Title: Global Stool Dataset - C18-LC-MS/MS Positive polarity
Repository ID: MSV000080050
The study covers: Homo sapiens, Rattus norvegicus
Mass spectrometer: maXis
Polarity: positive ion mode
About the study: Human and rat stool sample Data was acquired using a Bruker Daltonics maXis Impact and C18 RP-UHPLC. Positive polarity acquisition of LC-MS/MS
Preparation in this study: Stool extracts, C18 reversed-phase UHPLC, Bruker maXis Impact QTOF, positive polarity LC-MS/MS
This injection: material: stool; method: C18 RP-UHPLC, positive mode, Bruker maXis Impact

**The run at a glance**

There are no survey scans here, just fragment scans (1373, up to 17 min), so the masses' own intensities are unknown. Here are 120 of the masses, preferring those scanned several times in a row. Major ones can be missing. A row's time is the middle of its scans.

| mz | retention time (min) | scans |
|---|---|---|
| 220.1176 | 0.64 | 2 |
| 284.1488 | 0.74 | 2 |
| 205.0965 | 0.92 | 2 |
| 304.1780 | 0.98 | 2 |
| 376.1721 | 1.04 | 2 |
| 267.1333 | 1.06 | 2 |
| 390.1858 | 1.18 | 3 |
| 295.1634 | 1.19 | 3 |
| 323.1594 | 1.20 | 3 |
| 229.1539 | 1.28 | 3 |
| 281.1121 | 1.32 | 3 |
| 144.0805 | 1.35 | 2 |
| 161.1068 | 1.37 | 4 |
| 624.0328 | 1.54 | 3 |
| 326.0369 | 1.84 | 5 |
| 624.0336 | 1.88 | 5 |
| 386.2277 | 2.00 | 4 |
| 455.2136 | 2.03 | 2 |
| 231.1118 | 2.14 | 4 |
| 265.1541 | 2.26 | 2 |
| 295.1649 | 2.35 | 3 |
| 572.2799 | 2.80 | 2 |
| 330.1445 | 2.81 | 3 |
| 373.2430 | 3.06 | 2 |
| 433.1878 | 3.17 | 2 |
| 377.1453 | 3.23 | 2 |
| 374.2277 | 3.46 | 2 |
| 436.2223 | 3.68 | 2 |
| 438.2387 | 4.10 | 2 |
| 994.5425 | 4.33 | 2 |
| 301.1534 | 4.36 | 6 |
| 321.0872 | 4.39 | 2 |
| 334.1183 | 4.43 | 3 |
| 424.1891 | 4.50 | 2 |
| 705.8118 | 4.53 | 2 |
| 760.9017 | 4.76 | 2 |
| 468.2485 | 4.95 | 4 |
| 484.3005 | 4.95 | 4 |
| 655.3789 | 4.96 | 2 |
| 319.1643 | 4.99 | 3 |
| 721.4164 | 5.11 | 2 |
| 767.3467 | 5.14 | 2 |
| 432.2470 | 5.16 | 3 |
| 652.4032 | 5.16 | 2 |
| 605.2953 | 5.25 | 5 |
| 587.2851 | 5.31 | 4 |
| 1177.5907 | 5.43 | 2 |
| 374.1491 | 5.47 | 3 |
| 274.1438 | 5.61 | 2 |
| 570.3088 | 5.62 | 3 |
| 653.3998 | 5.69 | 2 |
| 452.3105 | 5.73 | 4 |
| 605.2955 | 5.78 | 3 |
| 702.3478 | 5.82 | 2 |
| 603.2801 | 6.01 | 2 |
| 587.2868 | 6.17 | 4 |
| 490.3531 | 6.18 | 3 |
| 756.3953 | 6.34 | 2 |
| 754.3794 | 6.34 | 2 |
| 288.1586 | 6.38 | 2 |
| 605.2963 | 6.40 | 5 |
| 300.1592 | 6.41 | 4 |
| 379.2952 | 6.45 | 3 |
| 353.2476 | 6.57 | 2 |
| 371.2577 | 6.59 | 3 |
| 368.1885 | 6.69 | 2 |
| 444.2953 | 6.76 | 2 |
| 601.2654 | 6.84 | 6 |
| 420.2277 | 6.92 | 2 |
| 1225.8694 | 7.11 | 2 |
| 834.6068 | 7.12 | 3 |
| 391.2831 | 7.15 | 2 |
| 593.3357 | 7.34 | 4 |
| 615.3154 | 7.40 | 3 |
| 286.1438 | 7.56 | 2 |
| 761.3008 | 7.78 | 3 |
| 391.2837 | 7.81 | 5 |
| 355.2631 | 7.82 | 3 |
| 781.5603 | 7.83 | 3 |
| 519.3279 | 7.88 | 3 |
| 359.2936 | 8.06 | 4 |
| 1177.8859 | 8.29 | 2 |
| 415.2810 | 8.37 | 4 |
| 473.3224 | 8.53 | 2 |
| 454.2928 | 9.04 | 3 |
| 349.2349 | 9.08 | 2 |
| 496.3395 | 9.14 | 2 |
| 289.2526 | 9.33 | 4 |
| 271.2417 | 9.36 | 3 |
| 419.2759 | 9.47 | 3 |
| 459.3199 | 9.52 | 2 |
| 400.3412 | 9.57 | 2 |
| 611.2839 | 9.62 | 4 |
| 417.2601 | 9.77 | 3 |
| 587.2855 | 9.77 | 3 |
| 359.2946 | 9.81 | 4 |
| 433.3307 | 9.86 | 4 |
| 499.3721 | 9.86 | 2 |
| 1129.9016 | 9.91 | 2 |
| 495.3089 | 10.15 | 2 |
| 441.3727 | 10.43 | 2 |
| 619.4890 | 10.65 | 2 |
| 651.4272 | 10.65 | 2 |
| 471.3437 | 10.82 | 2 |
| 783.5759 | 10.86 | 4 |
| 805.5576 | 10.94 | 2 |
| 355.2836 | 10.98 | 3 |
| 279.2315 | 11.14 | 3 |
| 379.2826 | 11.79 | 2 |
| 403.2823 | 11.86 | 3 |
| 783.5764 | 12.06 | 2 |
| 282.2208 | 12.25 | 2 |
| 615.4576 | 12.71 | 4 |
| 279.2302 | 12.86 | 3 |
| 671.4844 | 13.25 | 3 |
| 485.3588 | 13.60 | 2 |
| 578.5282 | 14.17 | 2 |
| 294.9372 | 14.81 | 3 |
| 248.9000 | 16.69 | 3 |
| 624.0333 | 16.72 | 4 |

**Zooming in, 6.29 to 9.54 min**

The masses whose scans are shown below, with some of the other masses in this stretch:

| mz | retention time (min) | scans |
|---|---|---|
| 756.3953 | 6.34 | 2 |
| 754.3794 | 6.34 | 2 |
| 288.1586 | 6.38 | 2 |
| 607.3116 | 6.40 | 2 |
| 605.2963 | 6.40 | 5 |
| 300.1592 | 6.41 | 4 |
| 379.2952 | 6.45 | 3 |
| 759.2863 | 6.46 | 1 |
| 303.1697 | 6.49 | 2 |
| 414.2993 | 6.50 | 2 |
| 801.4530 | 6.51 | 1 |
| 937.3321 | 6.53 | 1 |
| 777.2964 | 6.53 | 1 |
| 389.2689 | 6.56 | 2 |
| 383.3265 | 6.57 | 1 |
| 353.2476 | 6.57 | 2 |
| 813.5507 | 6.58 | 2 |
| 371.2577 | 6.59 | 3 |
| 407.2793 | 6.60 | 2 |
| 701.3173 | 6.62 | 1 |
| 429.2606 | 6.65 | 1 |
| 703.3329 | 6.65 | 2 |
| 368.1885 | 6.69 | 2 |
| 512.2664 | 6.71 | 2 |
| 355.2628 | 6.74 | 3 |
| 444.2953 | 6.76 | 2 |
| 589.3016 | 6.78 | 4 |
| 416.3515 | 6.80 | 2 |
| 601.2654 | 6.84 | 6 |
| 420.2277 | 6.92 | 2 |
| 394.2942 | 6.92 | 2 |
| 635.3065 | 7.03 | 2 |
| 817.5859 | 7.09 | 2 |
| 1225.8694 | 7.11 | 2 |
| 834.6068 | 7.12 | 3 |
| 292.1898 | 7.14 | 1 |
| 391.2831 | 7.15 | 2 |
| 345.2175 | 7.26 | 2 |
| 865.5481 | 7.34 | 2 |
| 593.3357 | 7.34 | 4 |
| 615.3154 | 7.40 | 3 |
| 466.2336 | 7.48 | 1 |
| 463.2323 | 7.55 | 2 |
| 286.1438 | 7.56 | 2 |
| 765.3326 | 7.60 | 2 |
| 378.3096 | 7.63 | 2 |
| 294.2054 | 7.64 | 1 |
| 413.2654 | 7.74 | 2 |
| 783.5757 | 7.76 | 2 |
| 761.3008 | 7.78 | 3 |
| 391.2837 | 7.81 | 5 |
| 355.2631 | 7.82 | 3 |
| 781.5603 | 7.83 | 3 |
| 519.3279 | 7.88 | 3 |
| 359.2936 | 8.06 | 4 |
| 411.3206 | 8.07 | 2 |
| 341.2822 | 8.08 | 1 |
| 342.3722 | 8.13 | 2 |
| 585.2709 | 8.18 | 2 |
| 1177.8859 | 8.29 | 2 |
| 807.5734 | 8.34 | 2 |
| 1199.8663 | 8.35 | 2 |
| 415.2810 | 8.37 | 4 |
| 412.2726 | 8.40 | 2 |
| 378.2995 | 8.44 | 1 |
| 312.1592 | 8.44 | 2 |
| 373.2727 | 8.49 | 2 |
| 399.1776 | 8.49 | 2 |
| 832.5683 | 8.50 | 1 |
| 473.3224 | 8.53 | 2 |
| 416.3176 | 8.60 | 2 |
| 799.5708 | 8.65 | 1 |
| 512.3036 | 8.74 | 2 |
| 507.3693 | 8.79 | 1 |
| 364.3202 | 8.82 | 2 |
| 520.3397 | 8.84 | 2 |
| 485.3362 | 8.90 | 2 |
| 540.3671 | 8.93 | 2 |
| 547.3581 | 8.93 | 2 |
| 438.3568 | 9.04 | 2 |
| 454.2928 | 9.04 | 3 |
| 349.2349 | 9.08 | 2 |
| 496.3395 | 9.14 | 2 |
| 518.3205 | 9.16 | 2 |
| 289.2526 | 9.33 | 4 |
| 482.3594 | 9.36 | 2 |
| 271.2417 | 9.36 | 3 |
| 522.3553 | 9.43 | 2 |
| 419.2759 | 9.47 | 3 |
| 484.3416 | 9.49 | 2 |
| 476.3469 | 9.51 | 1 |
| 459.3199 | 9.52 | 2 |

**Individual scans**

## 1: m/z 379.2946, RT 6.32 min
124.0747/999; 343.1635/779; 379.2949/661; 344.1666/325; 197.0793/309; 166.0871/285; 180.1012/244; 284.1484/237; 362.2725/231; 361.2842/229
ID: Best ion formula, uncertain: C22H39N2O3+. Much of the strong signal is not assigned to this ion.

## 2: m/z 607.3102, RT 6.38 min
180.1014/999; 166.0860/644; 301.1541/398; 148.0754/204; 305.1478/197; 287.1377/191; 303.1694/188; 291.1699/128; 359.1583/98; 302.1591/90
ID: Ion C33H43N4O7+, likely [M+H]+ of C33H42N4O7; structure open. Estimated probability 0.86. Likely class: Tetrapyrroles and derivatives.
Fragment ions: m/z 359.1583 C19H23N2O5+; m/z 305.1478 C16H21N2O4+; m/z 303.1694 C17H23N2O3+; m/z 301.1541 C17H21N2O3+; m/z 291.1699 C16H23N2O3+; m/z 287.1377 C16H19N2O3+; m/z 180.1014 C10H14NO2+; m/z 166.0860 C9H12NO2+; m/z 148.0754 C9H10NO+

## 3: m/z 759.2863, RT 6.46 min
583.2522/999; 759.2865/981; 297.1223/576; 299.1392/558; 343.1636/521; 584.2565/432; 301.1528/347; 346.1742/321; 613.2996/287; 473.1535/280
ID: Ion C39H43N4O12+, likely [M+H]+ of C39H42N4O12; structure open. This scan alone may not settle the call. Estimated probability 0.87.
Fragment ions: m/z 759.2865 C39H43N4O12+ (precursor); m/z 613.2996 C35H41N4O6+; m/z 473.1535 C23H25N2O9+; m/z 346.1742 C18H24N3O4+; m/z 343.1636 C19H23N2O4+; m/z 301.1528 C17H21N2O3+; m/z 299.1392 C17H19N2O3+; m/z 297.1223 C17H17N2O3+

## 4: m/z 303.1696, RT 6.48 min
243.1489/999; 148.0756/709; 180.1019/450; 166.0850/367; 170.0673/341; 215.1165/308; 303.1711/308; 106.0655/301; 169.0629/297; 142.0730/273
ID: Best ion formula, uncertain: C17H23N2O3+. Estimated probability 0.67.
Fragment ions: m/z 303.1711 C17H23N2O3+ (precursor); m/z 243.1489 C15H19N2O+; m/z 215.1165 C13H15N2O+; m/z 180.1019 C10H14NO2+; m/z 170.0673 C7H10N2O3+•; m/z 166.0850 C9H12NO2+; m/z 148.0756 C9H10NO+; m/z 106.0655 C7H8N+

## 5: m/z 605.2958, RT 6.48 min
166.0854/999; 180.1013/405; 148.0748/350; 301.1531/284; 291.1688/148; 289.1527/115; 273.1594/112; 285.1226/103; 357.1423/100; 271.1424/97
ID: Ion C33H41N4O7+, likely [M+H]+ of C33H40N4O7; structure open. Estimated probability 0.88. Likely class: Tetrapyrroles and derivatives.
Fragment ions: m/z 357.1423 C19H21N2O5+; m/z 301.1531 C17H21N2O3+; m/z 291.1688 C16H23N2O3+; m/z 289.1527 C16H21N2O3+; m/z 285.1226 C16H17N2O3+; m/z 273.1594 C16H21N2O2+; m/z 271.1424 C16H19N2O2+; m/z 180.1013 C10H14NO2+; m/z 166.0854 C9H12NO2+; m/z 148.0748 C9H10NO+

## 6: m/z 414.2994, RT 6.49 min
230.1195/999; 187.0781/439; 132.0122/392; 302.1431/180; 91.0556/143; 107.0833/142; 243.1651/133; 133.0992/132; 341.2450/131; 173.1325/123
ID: Best ion formula, uncertain: C26H40NO3+. This scan alone may not settle the call. Much of the strong signal is not assigned to this ion.

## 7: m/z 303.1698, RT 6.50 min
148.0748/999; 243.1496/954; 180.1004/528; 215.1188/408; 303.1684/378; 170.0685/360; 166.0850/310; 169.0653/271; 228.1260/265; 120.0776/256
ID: [M+H]+ of C17H22N2O3; best candidate, uncertain: trichostatin A, CC(C=CC(=O)NO)=CC(C)C(=O)c1ccc(N(C)C)cc1. Estimated probability 0.56.
Fragment ions: m/z 303.1684 C17H23N2O3+ (precursor); m/z 243.1496 C15H19N2O+; m/z 228.1260 C14H16N2O+•; m/z 180.1004 C10H14NO2+; m/z 170.0685 C7H10N2O3+•; m/z 166.0850 C9H12NO2+; m/z 148.0748 C9H10NO+
Possible structures for C17H22N2O3 [M+H]+ (probability): trichostatin A, CC(C=CC(=O)NO)=CC(C)C(=O)c1ccc(N(C)C)cc1 56%; other 44%

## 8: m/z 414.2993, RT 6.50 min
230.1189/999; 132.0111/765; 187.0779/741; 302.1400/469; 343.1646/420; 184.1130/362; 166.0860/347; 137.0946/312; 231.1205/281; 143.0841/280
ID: Best ion formula, uncertain: C24H41NNaO3+. Another ion of the same compound would help confirm this. Much of the strong signal is not assigned to this ion.

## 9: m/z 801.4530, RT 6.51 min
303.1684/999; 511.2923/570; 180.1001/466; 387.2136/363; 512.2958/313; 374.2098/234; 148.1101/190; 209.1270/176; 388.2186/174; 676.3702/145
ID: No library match. No confident formula.

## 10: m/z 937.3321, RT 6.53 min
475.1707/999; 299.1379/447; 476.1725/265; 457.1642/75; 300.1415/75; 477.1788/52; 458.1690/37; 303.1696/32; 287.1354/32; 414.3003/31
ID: Tentatively Bilirubin diglucuronide, C=CC1=C(C)C(=Cc2[nH]c(Cc3[nH]c(C=C4NC(=O)C(C)=C4C=C)c(C)c3CCC(=O)OC3OC(C(=O)O)C(O)C(O)C3O)c(CCC(=O)OC3OC(C(=O)O)C(O)C(O)C3O)c2C)NC1=O or a related isomer (C45H52N4O18, [M+H]+). Estimated probability 0.52. Likely class: Tetrapyrroles and derivatives.
Fragment ions: m/z 475.1707 C23H27N2O9+; m/z 299.1379 C17H19N2O3+
Possible structures for C45H52N4O18 [M+H]+ (probability): Bilirubin diglucuronide, C=CC1=C(C)C(=Cc2[nH]c(Cc3[nH]c(C=C4NC(=O)C(C)=C4C=C)c(C)c3CCC(=O)OC3OC(C(=O)O)C(O)C(O)C3O)c(CCC(=O)OC3OC(C(=O)O)C(O)C(O)C3O)c2C)NC1=O 30%; C=CC1=C(C)C(OC(=O)C2OC(O)C(O)C(O)C2O)=NC1=Cc1[nH]c(Cc2[nH]c(C=C3N=C(OC(=O)C4OC(O)C(O)C(O)C4O)C(C=C)=C3C)c(C)c2CCC(=O)O)c(CCC(=O)O)c1C 4%; other 66%

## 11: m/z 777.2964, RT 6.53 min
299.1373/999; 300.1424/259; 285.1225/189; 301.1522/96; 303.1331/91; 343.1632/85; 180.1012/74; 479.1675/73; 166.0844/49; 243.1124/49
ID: Ion C39H45N4O13+, likely [M+H]+ of C39H44N4O13; structure open. Estimated probability 0.73. Likely class: Tetrapyrroles and derivatives.
Fragment ions: m/z 343.1632 C19H23N2O4+; m/z 303.1331 C16H19N2O4+; m/z 301.1522 C17H21N2O3+; m/z 299.1373 C17H19N2O3+; m/z 285.1225 C16H17N2O3+; m/z 243.1124 C14H15N2O2+; m/z 180.1012 C10H14NO2+

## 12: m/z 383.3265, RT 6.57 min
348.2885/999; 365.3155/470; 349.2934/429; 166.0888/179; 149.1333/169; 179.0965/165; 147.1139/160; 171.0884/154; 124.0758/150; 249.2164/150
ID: Best ion formula, uncertain: C22H43N2O3+.

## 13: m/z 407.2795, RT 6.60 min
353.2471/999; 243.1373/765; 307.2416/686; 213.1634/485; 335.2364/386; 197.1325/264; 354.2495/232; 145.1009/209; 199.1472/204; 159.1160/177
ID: [M+H]+, C24H38O5, CC(CCC(=O)O)C1CCC2C3C(O)CC4CC(O)CCC4(C)C3CC(=O)C12C, 3-alpha-7-beta-12-keto [level 2].
Fragment ions: m/z 353.2471 C24H33O2+; m/z 335.2364 C24H31O+; m/z 307.2416 C23H31+; m/z 213.1634 C16H21+; m/z 199.1472 C15H19+; m/z 197.1325 C15H17+; m/z 159.1160 C12H15+; m/z 145.1009 C11H13+

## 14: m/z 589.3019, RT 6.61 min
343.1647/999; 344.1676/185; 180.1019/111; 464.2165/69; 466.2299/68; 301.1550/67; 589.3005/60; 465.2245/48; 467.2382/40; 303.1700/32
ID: Ion C33H41N4O6+, likely [M+H]+ of C33H40N4O6; structure open. Estimated probability 0.91. Likely class: Tetrapyrroles and derivatives. This scan alone may not settle the call.
Fragment ions: m/z 589.3005 C33H41N4O6+ (precursor); m/z 466.2299 C26H32N3O5+; m/z 465.2245 C28H33O6+; m/z 464.2165 C26H30N3O5+; m/z 343.1647 C19H23N2O4+; m/z 301.1550 C17H21N2O3+; m/z 180.1019 C10H14NO2+
Possible structures for C33H40N4O6 [M+H]+ (probability): C=CC1=C(C)C(CC2=NC(=Cc3[nH]c(CC4NC(=O)C(C)=C4CC)c(C)c3CCC(=O)O)C(CCC(=O)O)=C2C)NC1=O 36%; other 64%

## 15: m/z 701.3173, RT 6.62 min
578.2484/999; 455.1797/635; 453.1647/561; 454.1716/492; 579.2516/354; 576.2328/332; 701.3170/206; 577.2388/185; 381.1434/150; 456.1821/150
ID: Ion C38H45N4O9+, likely [M+H]+ of C38H44N4O9; structure open. Estimated probability 0.82.
Fragment ions: m/z 701.3170 C38H45N4O9+ (precursor); m/z 578.2484 C31H36N3O8+; m/z 577.2388 C33H37O9+; m/z 576.2328 C31H34N3O8+; m/z 455.1797 C24H27N2O7+; m/z 454.1716 C24H26N2O7+•; m/z 453.1647 C24H25N2O7+; m/z 381.1434 C21H21N2O5+
Possible structures for C38H44N4O9 [M+H]+ (probability): C=CC1=C(C)C(Cc2[nH]c(C3c4[nH]c(Cc5[nH]c(C=O)c(C)c5CCOC(=O)CC)c(C)c4C(=O)C3C(=O)OC)c(CCC(=O)O)c2C)NC1=O (in silico) 13%; other 87%

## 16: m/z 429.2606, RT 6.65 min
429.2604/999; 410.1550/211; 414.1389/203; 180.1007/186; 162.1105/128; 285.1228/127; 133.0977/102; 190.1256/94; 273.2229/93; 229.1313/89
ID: Elutes with scan 13, and together they fit one molecule, C24H38O5, as [M+H]+ there and [M+Na]+ here. So this ion is probably C24H38NaO5+.

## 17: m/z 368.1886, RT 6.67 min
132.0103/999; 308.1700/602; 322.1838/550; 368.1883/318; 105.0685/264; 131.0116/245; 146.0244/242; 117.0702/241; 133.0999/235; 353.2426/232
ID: Best ion formula, uncertain: C19H30NO4S+. Estimated probability 0.72.
Fragment ions: m/z 368.1883 C19H30NO4S+ (precursor); m/z 322.1838 C18H28NO2S+; m/z 133.0999 C10H13+; m/z 132.0103 C4H6NO2S+; m/z 117.0702 C9H9+

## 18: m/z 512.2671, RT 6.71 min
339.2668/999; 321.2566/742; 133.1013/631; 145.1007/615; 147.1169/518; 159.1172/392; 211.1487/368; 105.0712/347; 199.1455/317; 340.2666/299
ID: Best ion formula, uncertain: C26H42NO7S+. Estimated probability 0.67.
Fragment ions: m/z 340.2666 C20H38NOS+; m/z 339.2668 C24H35O+; m/z 321.2566 C24H33+; m/z 159.1172 C12H15+; m/z 147.1169 C11H15+; m/z 145.1007 C11H13+; m/z 133.1013 C10H13+
Possible structures for C26H41NO7S [M+H]+ (probability): CC(CCC(=O)NCC(=O)O)C1CCC2C3CC=C4CC(OS(=O)(=O)O)CCC4(C)C3CCC12C 13%; other 87%

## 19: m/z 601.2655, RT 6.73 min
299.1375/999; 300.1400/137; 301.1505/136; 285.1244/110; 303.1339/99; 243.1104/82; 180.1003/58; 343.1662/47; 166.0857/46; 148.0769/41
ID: Ion C33H37N4O7+, likely [M+H]+ of C33H36N4O7; structure open. Estimated probability 0.90. Likely class: Tetrapyrroles and derivatives.
Fragment ions: m/z 303.1339 C16H19N2O4+; m/z 301.1505 C12H21N4O5+; m/z 299.1375 C17H19N2O3+; m/z 285.1244 C19H15N3+•; m/z 166.0857 C9H12NO2+

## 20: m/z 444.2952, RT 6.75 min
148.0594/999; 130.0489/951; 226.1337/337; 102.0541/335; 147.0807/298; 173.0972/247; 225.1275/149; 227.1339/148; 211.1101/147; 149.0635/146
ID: [M+H]+ of C23H41NO7; probably 2-(17-carboxyheptadecanoylamino)pentanedioic acid, O=C(O)CCCCCCCCCCCCCCCCC(=O)NC(CCC(=O)O)C(=O)O or a near isomer. Estimated probability 0.70.
Fragment ions: m/z 226.1337 C16H18O+•; m/z 225.1275 C16H17O+; m/z 211.1101 C15H15O+; m/z 148.0594 C5H10NO4+; m/z 147.0807 C10H11O+; m/z 130.0489 C5H8NO3+; m/z 102.0541 C4H8NO2+

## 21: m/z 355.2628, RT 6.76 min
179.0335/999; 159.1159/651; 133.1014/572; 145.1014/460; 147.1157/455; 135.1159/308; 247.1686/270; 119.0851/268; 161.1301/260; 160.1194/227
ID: The ion is C24H35O2+. Estimated probability 0.99.
Fragment ions: m/z 247.1686 C16H23O2+; m/z 159.1159 C12H15+; m/z 147.1157 C11H15+; m/z 145.1014 C11H13+; m/z 135.1159 C10H15+; m/z 133.1014 C10H13+; m/z 119.0851 C9H11+

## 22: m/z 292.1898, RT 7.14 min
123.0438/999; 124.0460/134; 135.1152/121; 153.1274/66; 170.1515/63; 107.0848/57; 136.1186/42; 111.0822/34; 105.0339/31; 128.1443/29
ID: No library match. Candidate ion formulas, none certain: C17H26NO3+ 0.53. Top candidate: [M+H]+ of C17H25NO3. Assuming C17H26NO3+: fragments: 153.1274 C10H17O+, 123.0438 C7H7O2+, 107.0848 C8H11+.

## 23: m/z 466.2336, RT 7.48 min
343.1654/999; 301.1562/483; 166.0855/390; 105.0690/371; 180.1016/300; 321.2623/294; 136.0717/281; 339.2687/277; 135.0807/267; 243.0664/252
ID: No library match. No confident formula. Fragments with one fitting formula: 135.0807 C9H11O+, 105.0690 C8H9+.

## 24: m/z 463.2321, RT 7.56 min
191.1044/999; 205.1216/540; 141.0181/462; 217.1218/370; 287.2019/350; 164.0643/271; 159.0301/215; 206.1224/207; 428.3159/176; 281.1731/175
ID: The ion is C25H35O8+. This scan alone may not settle the call.

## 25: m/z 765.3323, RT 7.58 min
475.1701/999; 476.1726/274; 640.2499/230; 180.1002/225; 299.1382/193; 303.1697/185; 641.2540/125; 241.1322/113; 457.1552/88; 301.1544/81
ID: Ion C39H49N4O12+, likely [M+H]+ of C39H48N4O12; structure open. Estimated probability 0.72.
Fragment ions: m/z 641.2540 C34H41O12+; m/z 475.1701 C23H27N2O9+; m/z 457.1552 C18H25N4O10+; m/z 303.1697 C17H23N2O3+; m/z 301.1544 C17H21N2O3+; m/z 299.1382 C17H19N2O3+; m/z 241.1322 C15H17N2O+; m/z 180.1002 C8H12N4O+•

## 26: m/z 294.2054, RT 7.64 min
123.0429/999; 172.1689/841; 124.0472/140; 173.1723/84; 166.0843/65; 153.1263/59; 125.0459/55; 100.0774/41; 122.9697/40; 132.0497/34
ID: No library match. Candidate ion formulas, none certain: C17H28NO3+ 0.71. Top candidate: [M+H]+ of C17H27NO3. Assuming C17H28NO3+: peaks explained: 172.1689 C10H22NO+, 153.1263 C10H17O+, 123.0429 C7H7O2+.

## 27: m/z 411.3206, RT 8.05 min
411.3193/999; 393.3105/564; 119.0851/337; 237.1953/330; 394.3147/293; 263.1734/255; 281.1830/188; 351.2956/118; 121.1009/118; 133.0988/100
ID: Best ion formula, uncertain: C23H43N2O4+.

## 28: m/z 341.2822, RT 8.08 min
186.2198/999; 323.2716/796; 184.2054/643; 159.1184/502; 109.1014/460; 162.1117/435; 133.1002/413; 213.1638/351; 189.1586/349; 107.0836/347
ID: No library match. No confident formula. Mass differences fit H2O to 323.2716. Fragments with one fitting formula: 133.1002 C10H13+, 109.1014 C8H13+.

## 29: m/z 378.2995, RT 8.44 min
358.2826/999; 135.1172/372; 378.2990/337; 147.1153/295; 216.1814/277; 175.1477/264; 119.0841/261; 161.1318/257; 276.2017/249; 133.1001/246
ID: Best ion formula, uncertain: C23H40NO3+. Much of the strong signal is not assigned to this ion.

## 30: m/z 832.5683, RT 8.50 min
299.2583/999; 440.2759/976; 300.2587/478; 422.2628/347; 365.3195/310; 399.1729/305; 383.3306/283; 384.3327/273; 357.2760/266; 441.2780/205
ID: Best ion formula, uncertain: C44H83NO11P+. Estimated probability 0.53.
Fragment ions: m/z 422.2628 C24H38O6+•; m/z 383.3306 C27H43O+; m/z 365.3195 C27H41+; m/z 357.2760 C24H37O2+; m/z 299.2583 C18H35O3+

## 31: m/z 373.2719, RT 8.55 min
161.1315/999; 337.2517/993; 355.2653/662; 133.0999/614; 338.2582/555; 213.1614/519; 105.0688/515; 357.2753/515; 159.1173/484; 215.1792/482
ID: Best ion formula, uncertain: C24H37O3+. Estimated probability 0.84. Likely class: Steroids and steroid derivatives.
Fragment ions: m/z 338.2582 C24H34O+•; m/z 337.2517 C24H33O+; m/z 215.1792 C16H23+; m/z 161.1315 C12H17+; m/z 159.1173 C12H15+; m/z 133.0999 C10H13+; m/z 105.0688 C8H9+

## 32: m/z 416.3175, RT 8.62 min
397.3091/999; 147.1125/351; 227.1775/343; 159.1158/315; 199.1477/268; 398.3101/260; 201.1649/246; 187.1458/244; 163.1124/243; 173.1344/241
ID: Best ion formula, uncertain: C26H42NO3+. This scan alone may not settle the call. Much of the strong signal is not assigned to this ion.

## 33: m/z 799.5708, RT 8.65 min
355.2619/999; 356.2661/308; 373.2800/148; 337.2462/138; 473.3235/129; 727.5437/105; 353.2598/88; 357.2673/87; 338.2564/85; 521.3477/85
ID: Best ion formula, uncertain: C48H79O9+. Another ion of the same compound would help confirm this. Estimated probability 0.54.
Fragment ions: m/z 521.3477 C30H49O7+; m/z 473.3235 C29H45O5+; m/z 355.2619 C24H35O2+

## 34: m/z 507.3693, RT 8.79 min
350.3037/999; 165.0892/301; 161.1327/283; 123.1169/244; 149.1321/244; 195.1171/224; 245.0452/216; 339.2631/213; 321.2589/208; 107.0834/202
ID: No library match. No confident formula. Fragments with one fitting formula: 161.1327 C12H17+, 149.1321 C11H17+, 123.1169 C9H15+.

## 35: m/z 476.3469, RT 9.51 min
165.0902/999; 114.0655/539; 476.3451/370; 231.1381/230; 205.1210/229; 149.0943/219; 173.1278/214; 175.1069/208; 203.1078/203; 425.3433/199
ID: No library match. Candidate ion formulas, none certain: C27H46N3O4+ 0.15. Fragments with one fitting formula: 114.0655 C4H8N3O+.

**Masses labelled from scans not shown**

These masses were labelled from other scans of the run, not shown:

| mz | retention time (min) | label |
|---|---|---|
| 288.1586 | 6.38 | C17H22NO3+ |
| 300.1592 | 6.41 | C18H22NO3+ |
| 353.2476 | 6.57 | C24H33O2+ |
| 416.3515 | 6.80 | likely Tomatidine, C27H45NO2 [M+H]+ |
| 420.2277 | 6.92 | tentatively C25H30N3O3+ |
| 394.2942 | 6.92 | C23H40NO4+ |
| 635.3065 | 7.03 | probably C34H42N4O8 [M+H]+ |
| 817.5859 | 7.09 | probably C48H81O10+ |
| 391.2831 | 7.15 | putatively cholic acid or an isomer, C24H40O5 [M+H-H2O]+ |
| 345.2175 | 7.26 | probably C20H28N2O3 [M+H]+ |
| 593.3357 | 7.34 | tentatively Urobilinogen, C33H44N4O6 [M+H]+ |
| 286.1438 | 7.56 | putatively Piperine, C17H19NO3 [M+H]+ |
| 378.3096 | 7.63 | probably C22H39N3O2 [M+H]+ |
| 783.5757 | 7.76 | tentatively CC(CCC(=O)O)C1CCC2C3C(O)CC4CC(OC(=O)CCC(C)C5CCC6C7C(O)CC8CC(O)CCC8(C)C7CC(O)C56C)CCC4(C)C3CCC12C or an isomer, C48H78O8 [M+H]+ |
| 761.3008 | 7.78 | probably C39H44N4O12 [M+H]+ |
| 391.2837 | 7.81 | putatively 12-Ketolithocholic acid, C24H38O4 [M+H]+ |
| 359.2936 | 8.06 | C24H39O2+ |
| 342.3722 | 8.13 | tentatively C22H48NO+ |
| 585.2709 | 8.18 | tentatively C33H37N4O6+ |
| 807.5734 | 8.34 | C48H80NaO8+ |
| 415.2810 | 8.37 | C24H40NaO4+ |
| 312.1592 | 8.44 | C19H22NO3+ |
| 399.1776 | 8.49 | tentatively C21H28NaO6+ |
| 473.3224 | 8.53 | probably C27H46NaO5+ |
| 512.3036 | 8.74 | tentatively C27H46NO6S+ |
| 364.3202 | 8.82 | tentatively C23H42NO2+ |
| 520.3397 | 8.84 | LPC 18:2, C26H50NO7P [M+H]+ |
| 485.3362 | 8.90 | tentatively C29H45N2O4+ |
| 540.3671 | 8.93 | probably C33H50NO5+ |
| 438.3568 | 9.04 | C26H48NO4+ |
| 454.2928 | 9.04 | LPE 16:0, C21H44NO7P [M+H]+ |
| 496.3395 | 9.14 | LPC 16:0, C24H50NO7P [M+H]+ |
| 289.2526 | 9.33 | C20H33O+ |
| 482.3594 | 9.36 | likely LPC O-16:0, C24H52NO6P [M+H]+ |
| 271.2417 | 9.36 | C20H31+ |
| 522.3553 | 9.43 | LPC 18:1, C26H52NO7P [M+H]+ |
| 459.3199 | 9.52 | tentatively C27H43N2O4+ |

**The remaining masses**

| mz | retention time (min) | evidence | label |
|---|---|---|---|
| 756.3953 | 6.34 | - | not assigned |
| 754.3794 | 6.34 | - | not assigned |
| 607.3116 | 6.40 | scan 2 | probably C33H42N4O7 [M+H]+ |
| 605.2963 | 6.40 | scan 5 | probably C33H40N4O7 [M+H]+ |
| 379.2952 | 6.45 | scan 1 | tentatively C22H39N2O3+ (the spectrum may be mixed) |
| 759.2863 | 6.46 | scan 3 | probably C39H42N4O12 [M+H]+ |
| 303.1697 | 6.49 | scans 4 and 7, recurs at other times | tentatively trichostatin A, C17H22N2O3 [M+H]+ (perhaps background, or a peak's tail) |
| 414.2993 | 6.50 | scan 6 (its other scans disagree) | tentatively C26H40NO3+ (the spectrum may be mixed) |
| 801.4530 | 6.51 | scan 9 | not assigned |
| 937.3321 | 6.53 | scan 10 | tentatively Bilirubin diglucuronide or an isomer, C45H52N4O18 [M+H]+ |
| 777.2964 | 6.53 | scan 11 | probably C39H44N4O13 [M+H]+ |
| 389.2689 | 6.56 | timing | probably [M+H-H2O]+ of the molecule that gives 407.2793 (putatively 3-alpha-7-beta-12-keto) |
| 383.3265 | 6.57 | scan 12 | tentatively C22H43N2O3+ |
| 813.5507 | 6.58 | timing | probably [2M+H]+ of the molecule that gives 407.2793 (putatively 3-alpha-7-beta-12-keto) |
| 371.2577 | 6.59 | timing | probably [M+H-2H2O]+ of the molecule that gives 407.2793 (putatively 3-alpha-7-beta-12-keto) |
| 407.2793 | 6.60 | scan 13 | putatively 3-alpha-7-beta-12-keto, C24H38O5 [M+H]+ |
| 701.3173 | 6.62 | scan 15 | probably C38H44N4O9 [M+H]+ |
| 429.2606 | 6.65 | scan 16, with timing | probably [M+Na]+ of the molecule that gives 407.2793 (putatively 3-alpha-7-beta-12-keto) |
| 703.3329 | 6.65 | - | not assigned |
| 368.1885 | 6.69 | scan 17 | tentatively C19H30NO4S+ |
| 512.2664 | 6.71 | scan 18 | tentatively C26H42NO7S+ |
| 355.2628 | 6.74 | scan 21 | C24H35O2+ |
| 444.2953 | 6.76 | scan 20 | likely 2-(17-carboxyheptadecanoylamino)pentanedioic acid or an isomer, C23H41NO7 [M+H]+ |
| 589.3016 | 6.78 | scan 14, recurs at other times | probably C33H40N4O6 [M+H]+ (perhaps background, or a peak's tail) |
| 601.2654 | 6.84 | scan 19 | probably C33H36N4O7 [M+H]+ |
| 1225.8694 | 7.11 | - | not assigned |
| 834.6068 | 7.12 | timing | probably [2M+NH4]+ of the molecule that gives 391.2831 (putatively cholic acid or an isomer) |
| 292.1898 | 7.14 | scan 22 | not assigned |
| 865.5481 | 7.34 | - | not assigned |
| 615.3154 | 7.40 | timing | probably [M+Na]+ of the molecule that gives 593.3357 (tentatively Urobilinogen) |
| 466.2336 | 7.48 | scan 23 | not assigned |
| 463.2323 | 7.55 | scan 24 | probably C25H35O8+ |
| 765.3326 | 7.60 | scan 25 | probably C39H48N4O12 [M+H]+ |
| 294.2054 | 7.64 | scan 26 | not assigned |
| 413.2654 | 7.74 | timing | probably [M+Na]+ of the molecule that gives 391.2837 (putatively 12-Ketolithocholic acid) |
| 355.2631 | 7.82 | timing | probably [M+H-2H2O]+ of the molecule that gives 391.2837 (putatively 12-Ketolithocholic acid) |
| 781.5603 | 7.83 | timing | probably [2M+H]+ of the molecule that gives 391.2837 (putatively 12-Ketolithocholic acid) |
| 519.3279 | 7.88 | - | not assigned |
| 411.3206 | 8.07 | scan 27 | tentatively C23H43N2O4+ |
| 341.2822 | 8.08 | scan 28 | not assigned |
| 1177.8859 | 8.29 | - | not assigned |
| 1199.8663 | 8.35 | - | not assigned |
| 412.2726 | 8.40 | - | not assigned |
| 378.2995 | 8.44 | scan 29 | tentatively C23H40NO3+ (the spectrum may be mixed) |
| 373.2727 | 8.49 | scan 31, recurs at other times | tentatively C24H37O3+ (perhaps background, or a peak's tail) |
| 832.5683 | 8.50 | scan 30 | tentatively C44H83NO11P+ |
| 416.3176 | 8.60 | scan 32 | tentatively C26H42NO3+ (the spectrum may be mixed) |
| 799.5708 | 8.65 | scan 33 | tentatively C48H79O9+ |
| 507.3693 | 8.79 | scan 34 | not assigned |
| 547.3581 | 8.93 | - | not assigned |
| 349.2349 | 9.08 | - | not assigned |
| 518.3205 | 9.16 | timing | probably [M+Na]+ of the molecule that gives 496.3395 (LPC 16:0) |
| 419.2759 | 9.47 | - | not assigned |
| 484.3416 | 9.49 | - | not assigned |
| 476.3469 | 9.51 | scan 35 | not assigned |

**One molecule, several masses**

- At 6.60 min, 5 masses probably come from one molecule, putatively 3-alpha-7-beta-12-keto (C24H38O5): 407.2793 [M+H]+, 429.2606 [M+Na]+, 389.2689 [M+H-H2O]+, 371.2577 [M+H-2H2O]+ and 813.5507 [2M+H]+.
- At 7.15 min, 2 masses probably come from one molecule, putatively cholic acid or an isomer (C24H40O5): 391.2831 [M+H-H2O]+ and 834.6068 [2M+NH4]+.
- At 7.34 min, 2 masses probably come from one molecule, tentatively Urobilinogen (C33H44N4O6): 593.3357 [M+H]+ and 615.3154 [M+Na]+.
- At 7.81 min, 4 masses probably come from one molecule, putatively 12-Ketolithocholic acid (C24H38O4): 391.2837 [M+H]+, 413.2654 [M+Na]+, 355.2631 [M+H-2H2O]+ and 781.5603 [2M+H]+.
- At 9.14 min, 2 masses probably come from one molecule, LPC 16:0 (C24H50NO7P): 496.3395 [M+H]+ and 518.3205 [M+Na]+.